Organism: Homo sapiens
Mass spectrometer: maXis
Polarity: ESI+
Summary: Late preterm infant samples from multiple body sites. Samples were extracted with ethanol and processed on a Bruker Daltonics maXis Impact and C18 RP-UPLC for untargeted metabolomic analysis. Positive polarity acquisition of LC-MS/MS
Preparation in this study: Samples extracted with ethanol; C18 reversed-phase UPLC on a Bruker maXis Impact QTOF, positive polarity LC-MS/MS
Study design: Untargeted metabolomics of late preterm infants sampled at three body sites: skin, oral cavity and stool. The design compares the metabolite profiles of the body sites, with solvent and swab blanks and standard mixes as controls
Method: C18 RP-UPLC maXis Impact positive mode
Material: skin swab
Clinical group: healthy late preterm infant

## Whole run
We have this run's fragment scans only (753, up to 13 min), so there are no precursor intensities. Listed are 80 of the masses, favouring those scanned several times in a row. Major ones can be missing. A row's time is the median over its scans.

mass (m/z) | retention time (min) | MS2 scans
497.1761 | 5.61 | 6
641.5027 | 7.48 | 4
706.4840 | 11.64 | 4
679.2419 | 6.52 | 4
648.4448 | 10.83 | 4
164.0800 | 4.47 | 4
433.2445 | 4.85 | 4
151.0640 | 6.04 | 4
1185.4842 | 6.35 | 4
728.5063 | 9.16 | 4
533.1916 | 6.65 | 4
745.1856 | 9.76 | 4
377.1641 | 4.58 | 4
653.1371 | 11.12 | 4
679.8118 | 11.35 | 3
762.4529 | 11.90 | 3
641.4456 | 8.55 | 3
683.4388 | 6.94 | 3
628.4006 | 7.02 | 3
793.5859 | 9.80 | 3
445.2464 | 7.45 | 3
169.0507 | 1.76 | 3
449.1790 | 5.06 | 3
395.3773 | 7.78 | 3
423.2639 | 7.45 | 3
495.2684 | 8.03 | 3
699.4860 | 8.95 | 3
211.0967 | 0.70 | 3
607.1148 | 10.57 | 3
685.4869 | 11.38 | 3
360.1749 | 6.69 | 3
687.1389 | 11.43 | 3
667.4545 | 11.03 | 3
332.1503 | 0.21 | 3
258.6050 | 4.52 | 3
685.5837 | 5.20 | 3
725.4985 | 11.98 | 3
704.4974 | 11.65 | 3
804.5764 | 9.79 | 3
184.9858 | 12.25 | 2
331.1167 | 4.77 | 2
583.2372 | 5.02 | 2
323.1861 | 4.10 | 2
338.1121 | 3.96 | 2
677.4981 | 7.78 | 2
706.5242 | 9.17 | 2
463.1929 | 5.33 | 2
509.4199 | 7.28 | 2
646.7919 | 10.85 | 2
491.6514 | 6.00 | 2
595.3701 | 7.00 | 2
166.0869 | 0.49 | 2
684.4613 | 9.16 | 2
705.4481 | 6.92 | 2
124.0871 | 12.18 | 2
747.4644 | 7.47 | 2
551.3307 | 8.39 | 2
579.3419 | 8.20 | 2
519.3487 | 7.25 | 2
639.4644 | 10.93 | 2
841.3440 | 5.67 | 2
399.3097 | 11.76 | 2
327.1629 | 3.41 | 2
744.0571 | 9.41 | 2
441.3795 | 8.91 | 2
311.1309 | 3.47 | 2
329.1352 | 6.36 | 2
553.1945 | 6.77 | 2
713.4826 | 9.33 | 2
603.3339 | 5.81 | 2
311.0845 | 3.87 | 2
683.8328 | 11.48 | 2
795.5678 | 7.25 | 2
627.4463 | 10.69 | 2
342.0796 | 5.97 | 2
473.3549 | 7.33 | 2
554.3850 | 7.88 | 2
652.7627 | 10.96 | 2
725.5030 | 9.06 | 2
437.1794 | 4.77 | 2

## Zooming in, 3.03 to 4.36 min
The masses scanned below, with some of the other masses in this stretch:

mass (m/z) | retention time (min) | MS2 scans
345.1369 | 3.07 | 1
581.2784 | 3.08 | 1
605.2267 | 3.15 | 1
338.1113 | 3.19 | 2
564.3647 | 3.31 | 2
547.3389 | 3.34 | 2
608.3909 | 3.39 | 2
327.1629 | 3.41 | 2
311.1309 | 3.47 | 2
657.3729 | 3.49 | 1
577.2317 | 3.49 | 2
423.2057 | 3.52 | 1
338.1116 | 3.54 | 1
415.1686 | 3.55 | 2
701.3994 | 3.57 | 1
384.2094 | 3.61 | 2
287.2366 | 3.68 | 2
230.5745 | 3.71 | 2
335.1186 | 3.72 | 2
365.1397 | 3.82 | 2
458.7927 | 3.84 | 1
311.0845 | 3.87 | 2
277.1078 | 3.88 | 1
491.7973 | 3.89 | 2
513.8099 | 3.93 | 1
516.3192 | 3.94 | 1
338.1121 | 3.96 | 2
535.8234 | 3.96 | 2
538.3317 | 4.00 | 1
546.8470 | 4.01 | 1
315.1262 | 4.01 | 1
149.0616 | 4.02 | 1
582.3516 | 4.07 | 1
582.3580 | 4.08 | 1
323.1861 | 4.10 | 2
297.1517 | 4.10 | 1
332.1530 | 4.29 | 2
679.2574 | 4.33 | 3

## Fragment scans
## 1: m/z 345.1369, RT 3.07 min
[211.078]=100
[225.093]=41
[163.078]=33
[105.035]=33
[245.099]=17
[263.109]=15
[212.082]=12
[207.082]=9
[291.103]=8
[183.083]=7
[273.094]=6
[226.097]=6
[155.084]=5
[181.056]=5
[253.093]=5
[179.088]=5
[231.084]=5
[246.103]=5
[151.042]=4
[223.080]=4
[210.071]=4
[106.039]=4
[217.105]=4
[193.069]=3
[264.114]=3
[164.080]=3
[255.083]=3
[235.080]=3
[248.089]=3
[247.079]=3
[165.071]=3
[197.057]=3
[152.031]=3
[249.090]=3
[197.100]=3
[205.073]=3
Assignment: Ion C19H21O6+, likely [M+H]+ of C19H20O6; structure open. A better scan would help confirm this.
Candidates for C19H20O6 [M+H]+, with the chance of each:
- carpinontriol B, O=C1CCc2ccc(O)c(c2)-c2cc(ccc2O)CC(O)C(O)C1O: 0.13
- Carpinontriol A, O=C1CC(O)C(O)Cc2ccc(O)c(c2)-c2cc(ccc2O)CC1O: 0.10
- O=C1CC(O)Cc2ccc(O)c(c2)-c2cc(ccc2O)CC(O)C1O: 0.04
- none of these: 0.73

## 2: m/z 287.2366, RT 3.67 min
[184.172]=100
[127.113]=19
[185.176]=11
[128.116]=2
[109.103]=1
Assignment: Fragment formulas: 184.172 C11H22NO+, 127.113 C8H15O+. Likely carboxymethyl-dimethyl-[3-(octanoylamino)propyl]azanium, CCCCCCCC(=O)NCCC[N+](C)(C)CC(=O)[O-] (C15H30N2O3, [M+H]+).
Candidates for C15H30N2O3 [M+H]+, with the chance of each:
- carboxymethyl-dimethyl-[3-(octanoylamino)propyl]azanium, CCCCCCCC(=O)NCCC[N+](C)(C)CC(=O)[O-]: 0.82
- none of these: 0.18

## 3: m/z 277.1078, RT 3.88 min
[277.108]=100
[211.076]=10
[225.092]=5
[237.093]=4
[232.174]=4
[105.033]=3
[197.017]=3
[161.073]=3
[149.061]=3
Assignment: Ion formula probably C13H18NaO5+. A better scan would help confirm this.

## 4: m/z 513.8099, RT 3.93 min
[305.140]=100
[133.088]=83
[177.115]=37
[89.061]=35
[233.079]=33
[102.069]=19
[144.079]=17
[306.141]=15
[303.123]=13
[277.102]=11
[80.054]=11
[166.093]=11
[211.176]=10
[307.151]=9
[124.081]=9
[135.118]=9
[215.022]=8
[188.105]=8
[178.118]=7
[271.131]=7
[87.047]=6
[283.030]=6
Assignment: Small ions: 135.118 C10H15+, 89.061 C4H9O2+. Often a marker: 89.061 (polyethylene glycol unit); isomers are possible. No formula scored well. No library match.

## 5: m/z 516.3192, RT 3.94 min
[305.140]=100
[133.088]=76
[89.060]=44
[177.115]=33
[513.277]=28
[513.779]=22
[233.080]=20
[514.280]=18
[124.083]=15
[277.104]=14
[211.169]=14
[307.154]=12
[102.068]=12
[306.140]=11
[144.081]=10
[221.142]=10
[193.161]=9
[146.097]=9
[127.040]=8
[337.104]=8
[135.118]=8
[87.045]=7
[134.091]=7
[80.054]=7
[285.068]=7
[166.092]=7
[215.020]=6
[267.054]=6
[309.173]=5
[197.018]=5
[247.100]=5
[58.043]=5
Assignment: Ion formula probably C26H46NO9+. A better scan would help confirm this.

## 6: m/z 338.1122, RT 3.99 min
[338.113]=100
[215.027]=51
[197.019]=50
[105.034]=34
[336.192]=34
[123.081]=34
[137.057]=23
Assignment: Ion formula probably C18H18NaO5+. The selected precursor is its M+1 isotope peak.

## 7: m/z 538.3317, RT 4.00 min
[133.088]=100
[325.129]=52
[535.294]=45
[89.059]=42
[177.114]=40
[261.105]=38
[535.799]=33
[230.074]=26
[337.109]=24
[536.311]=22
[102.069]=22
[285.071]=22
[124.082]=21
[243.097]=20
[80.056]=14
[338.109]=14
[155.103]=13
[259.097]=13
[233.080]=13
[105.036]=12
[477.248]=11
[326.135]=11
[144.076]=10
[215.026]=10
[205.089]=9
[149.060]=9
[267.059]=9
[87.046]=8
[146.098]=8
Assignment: Small ions: 89.059 C4H9O2+, 87.046 C4H7O2+. Often a marker: 89.059 (polyethylene glycol unit); isomers are possible. No formula scored well. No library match.

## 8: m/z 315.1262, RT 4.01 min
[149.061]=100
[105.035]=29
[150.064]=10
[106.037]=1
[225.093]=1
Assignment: Fragments: 149.061 C9H9O2+, 105.035 C7H5O+. [M+H]+ of C18H18O5; probably Diethylene glycol dibenzoate, O=C(OCCOCCOC(=O)c1ccccc1)c1ccccc1 or a near isomer.
Candidates for C18H18O5 [M+H]+, with the chance of each:
- Diethylene glycol dibenzoate, O=C(OCCOCCOC(=O)c1ccccc1)c1ccccc1: 0.48
- none of these: 0.52

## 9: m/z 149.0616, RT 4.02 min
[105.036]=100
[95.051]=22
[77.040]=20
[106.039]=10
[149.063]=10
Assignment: Composition C9H9O2+; not identified further. A better scan would help confirm this. Much of the strong signal is not assigned to this ion.

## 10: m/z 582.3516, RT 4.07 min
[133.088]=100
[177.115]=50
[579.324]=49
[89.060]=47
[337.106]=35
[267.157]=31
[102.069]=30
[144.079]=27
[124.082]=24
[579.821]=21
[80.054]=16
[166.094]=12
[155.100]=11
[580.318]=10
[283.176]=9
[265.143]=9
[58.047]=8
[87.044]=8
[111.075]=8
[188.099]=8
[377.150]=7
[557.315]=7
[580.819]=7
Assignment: Small ions: 89.060 C4H9O2+, 87.044 C4H7O2+. Often a marker: 89.060 (polyethylene glycol unit); isomers are possible. No formula scored well. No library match.

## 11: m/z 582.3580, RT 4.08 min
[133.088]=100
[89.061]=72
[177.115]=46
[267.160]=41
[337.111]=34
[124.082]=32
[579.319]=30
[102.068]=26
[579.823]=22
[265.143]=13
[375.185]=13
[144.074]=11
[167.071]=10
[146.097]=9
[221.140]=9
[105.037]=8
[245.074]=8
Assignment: Ion formula probably C38H48NO4+. Another ion of the same compound would help confirm this.

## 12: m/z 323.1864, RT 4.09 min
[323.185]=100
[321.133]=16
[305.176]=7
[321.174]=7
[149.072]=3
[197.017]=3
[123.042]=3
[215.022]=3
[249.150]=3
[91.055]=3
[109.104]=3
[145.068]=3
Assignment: Precursor loses H2O to 305.176. Ion formula probably C18H27O5+. A better scan would help confirm this.

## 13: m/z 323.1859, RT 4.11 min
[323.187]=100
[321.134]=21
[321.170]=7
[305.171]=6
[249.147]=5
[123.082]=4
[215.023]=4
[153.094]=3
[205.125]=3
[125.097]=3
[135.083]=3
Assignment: Ion formula probably C18H27O5+. A better scan would help confirm this.

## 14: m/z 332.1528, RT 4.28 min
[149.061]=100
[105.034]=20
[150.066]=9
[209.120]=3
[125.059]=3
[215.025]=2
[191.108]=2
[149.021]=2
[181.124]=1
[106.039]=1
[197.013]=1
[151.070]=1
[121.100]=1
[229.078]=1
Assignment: Likely Diethylene glycol dibenzoate, O=C(OCCOCCOC(=O)c1ccccc1)c1ccccc1 (C18H18O5, [M+NH4]+). A better scan would help confirm this.
Candidates for C18H18O5 [M+NH4]+, with the chance of each:
- Diethylene glycol dibenzoate, O=C(OCCOCCOC(=O)c1ccccc1)c1ccccc1: 0.82
- none of these: 0.18

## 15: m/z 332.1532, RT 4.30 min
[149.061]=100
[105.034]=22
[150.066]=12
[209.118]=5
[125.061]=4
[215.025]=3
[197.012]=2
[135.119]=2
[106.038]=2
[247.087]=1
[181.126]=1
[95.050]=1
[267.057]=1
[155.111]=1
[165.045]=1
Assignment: Likely Diethylene glycol dibenzoate, O=C(OCCOCCOC(=O)c1ccccc1)c1ccccc1 (C18H18O5, [M+NH4]+). A better scan would help confirm this.
Candidates for C18H18O5 [M+NH4]+, with the chance of each:
- Diethylene glycol dibenzoate, O=C(OCCOCCOC(=O)c1ccccc1)c1ccccc1: 0.83
- none of these: 0.17

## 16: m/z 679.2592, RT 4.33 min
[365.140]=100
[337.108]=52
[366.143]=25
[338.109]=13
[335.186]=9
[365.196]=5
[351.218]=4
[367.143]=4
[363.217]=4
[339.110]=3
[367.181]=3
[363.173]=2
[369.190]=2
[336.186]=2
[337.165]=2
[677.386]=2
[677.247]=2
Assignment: Formula candidates: C33H43O15+, score 0.44. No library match.

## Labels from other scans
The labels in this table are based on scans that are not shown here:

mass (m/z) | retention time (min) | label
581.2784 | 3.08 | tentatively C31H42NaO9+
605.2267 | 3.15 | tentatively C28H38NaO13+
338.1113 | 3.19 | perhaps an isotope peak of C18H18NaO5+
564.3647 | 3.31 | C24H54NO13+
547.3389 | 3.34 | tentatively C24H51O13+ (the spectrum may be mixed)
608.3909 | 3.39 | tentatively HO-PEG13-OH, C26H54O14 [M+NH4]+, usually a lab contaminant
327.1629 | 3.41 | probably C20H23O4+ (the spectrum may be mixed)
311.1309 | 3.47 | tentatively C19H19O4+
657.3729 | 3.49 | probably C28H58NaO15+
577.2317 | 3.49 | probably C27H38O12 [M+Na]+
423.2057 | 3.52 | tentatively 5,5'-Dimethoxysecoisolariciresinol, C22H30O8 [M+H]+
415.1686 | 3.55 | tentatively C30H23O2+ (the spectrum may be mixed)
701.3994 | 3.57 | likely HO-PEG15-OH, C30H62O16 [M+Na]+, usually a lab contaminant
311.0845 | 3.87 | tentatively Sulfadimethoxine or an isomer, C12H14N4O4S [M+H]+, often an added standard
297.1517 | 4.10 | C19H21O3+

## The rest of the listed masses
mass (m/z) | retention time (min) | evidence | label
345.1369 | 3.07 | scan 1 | probably C19H20O6 [M+H]+
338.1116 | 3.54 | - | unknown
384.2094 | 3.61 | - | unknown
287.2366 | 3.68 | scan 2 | likely carboxymethyl-dimethyl-[3-(octanoylamino)propyl]azanium, C15H30N2O3 [M+H]+, usually a lab contaminant
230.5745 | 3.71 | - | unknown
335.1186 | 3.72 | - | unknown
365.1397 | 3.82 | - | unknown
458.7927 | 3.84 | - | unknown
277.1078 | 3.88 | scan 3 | tentatively C13H18NaO5+
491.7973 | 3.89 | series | probably an ethoxylated polymer, in a series with steps of C2H4O
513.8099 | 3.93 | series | probably an ethoxylated polymer, in a series with steps of C2H4O
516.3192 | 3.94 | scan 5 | tentatively C26H46NO9+, in a PEG-type series, so probably a contaminant
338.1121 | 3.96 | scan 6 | perhaps an isotope peak of C18H18NaO5+
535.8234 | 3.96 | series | probably an ethoxylated polymer, in a series with steps of C2H4O
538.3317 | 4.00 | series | probably an ethoxylated polymer, in a series with steps of C2H4O
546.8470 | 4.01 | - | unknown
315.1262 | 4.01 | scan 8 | likely Diethylene glycol dibenzoate or an isomer, C18H18O5 [M+H]+, usually a lab contaminant
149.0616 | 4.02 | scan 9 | probably C9H9O2+ (the spectrum may be mixed)
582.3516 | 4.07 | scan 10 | unknown
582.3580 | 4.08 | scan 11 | tentatively C38H48NO4+, in a PEG-type series, so probably a contaminant
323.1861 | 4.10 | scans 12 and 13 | tentatively C18H27O5+
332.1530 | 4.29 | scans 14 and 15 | likely Diethylene glycol dibenzoate, C18H18O5 [M+NH4]+, usually a lab contaminant
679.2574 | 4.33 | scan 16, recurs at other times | unknown (perhaps background, or a peak's tail)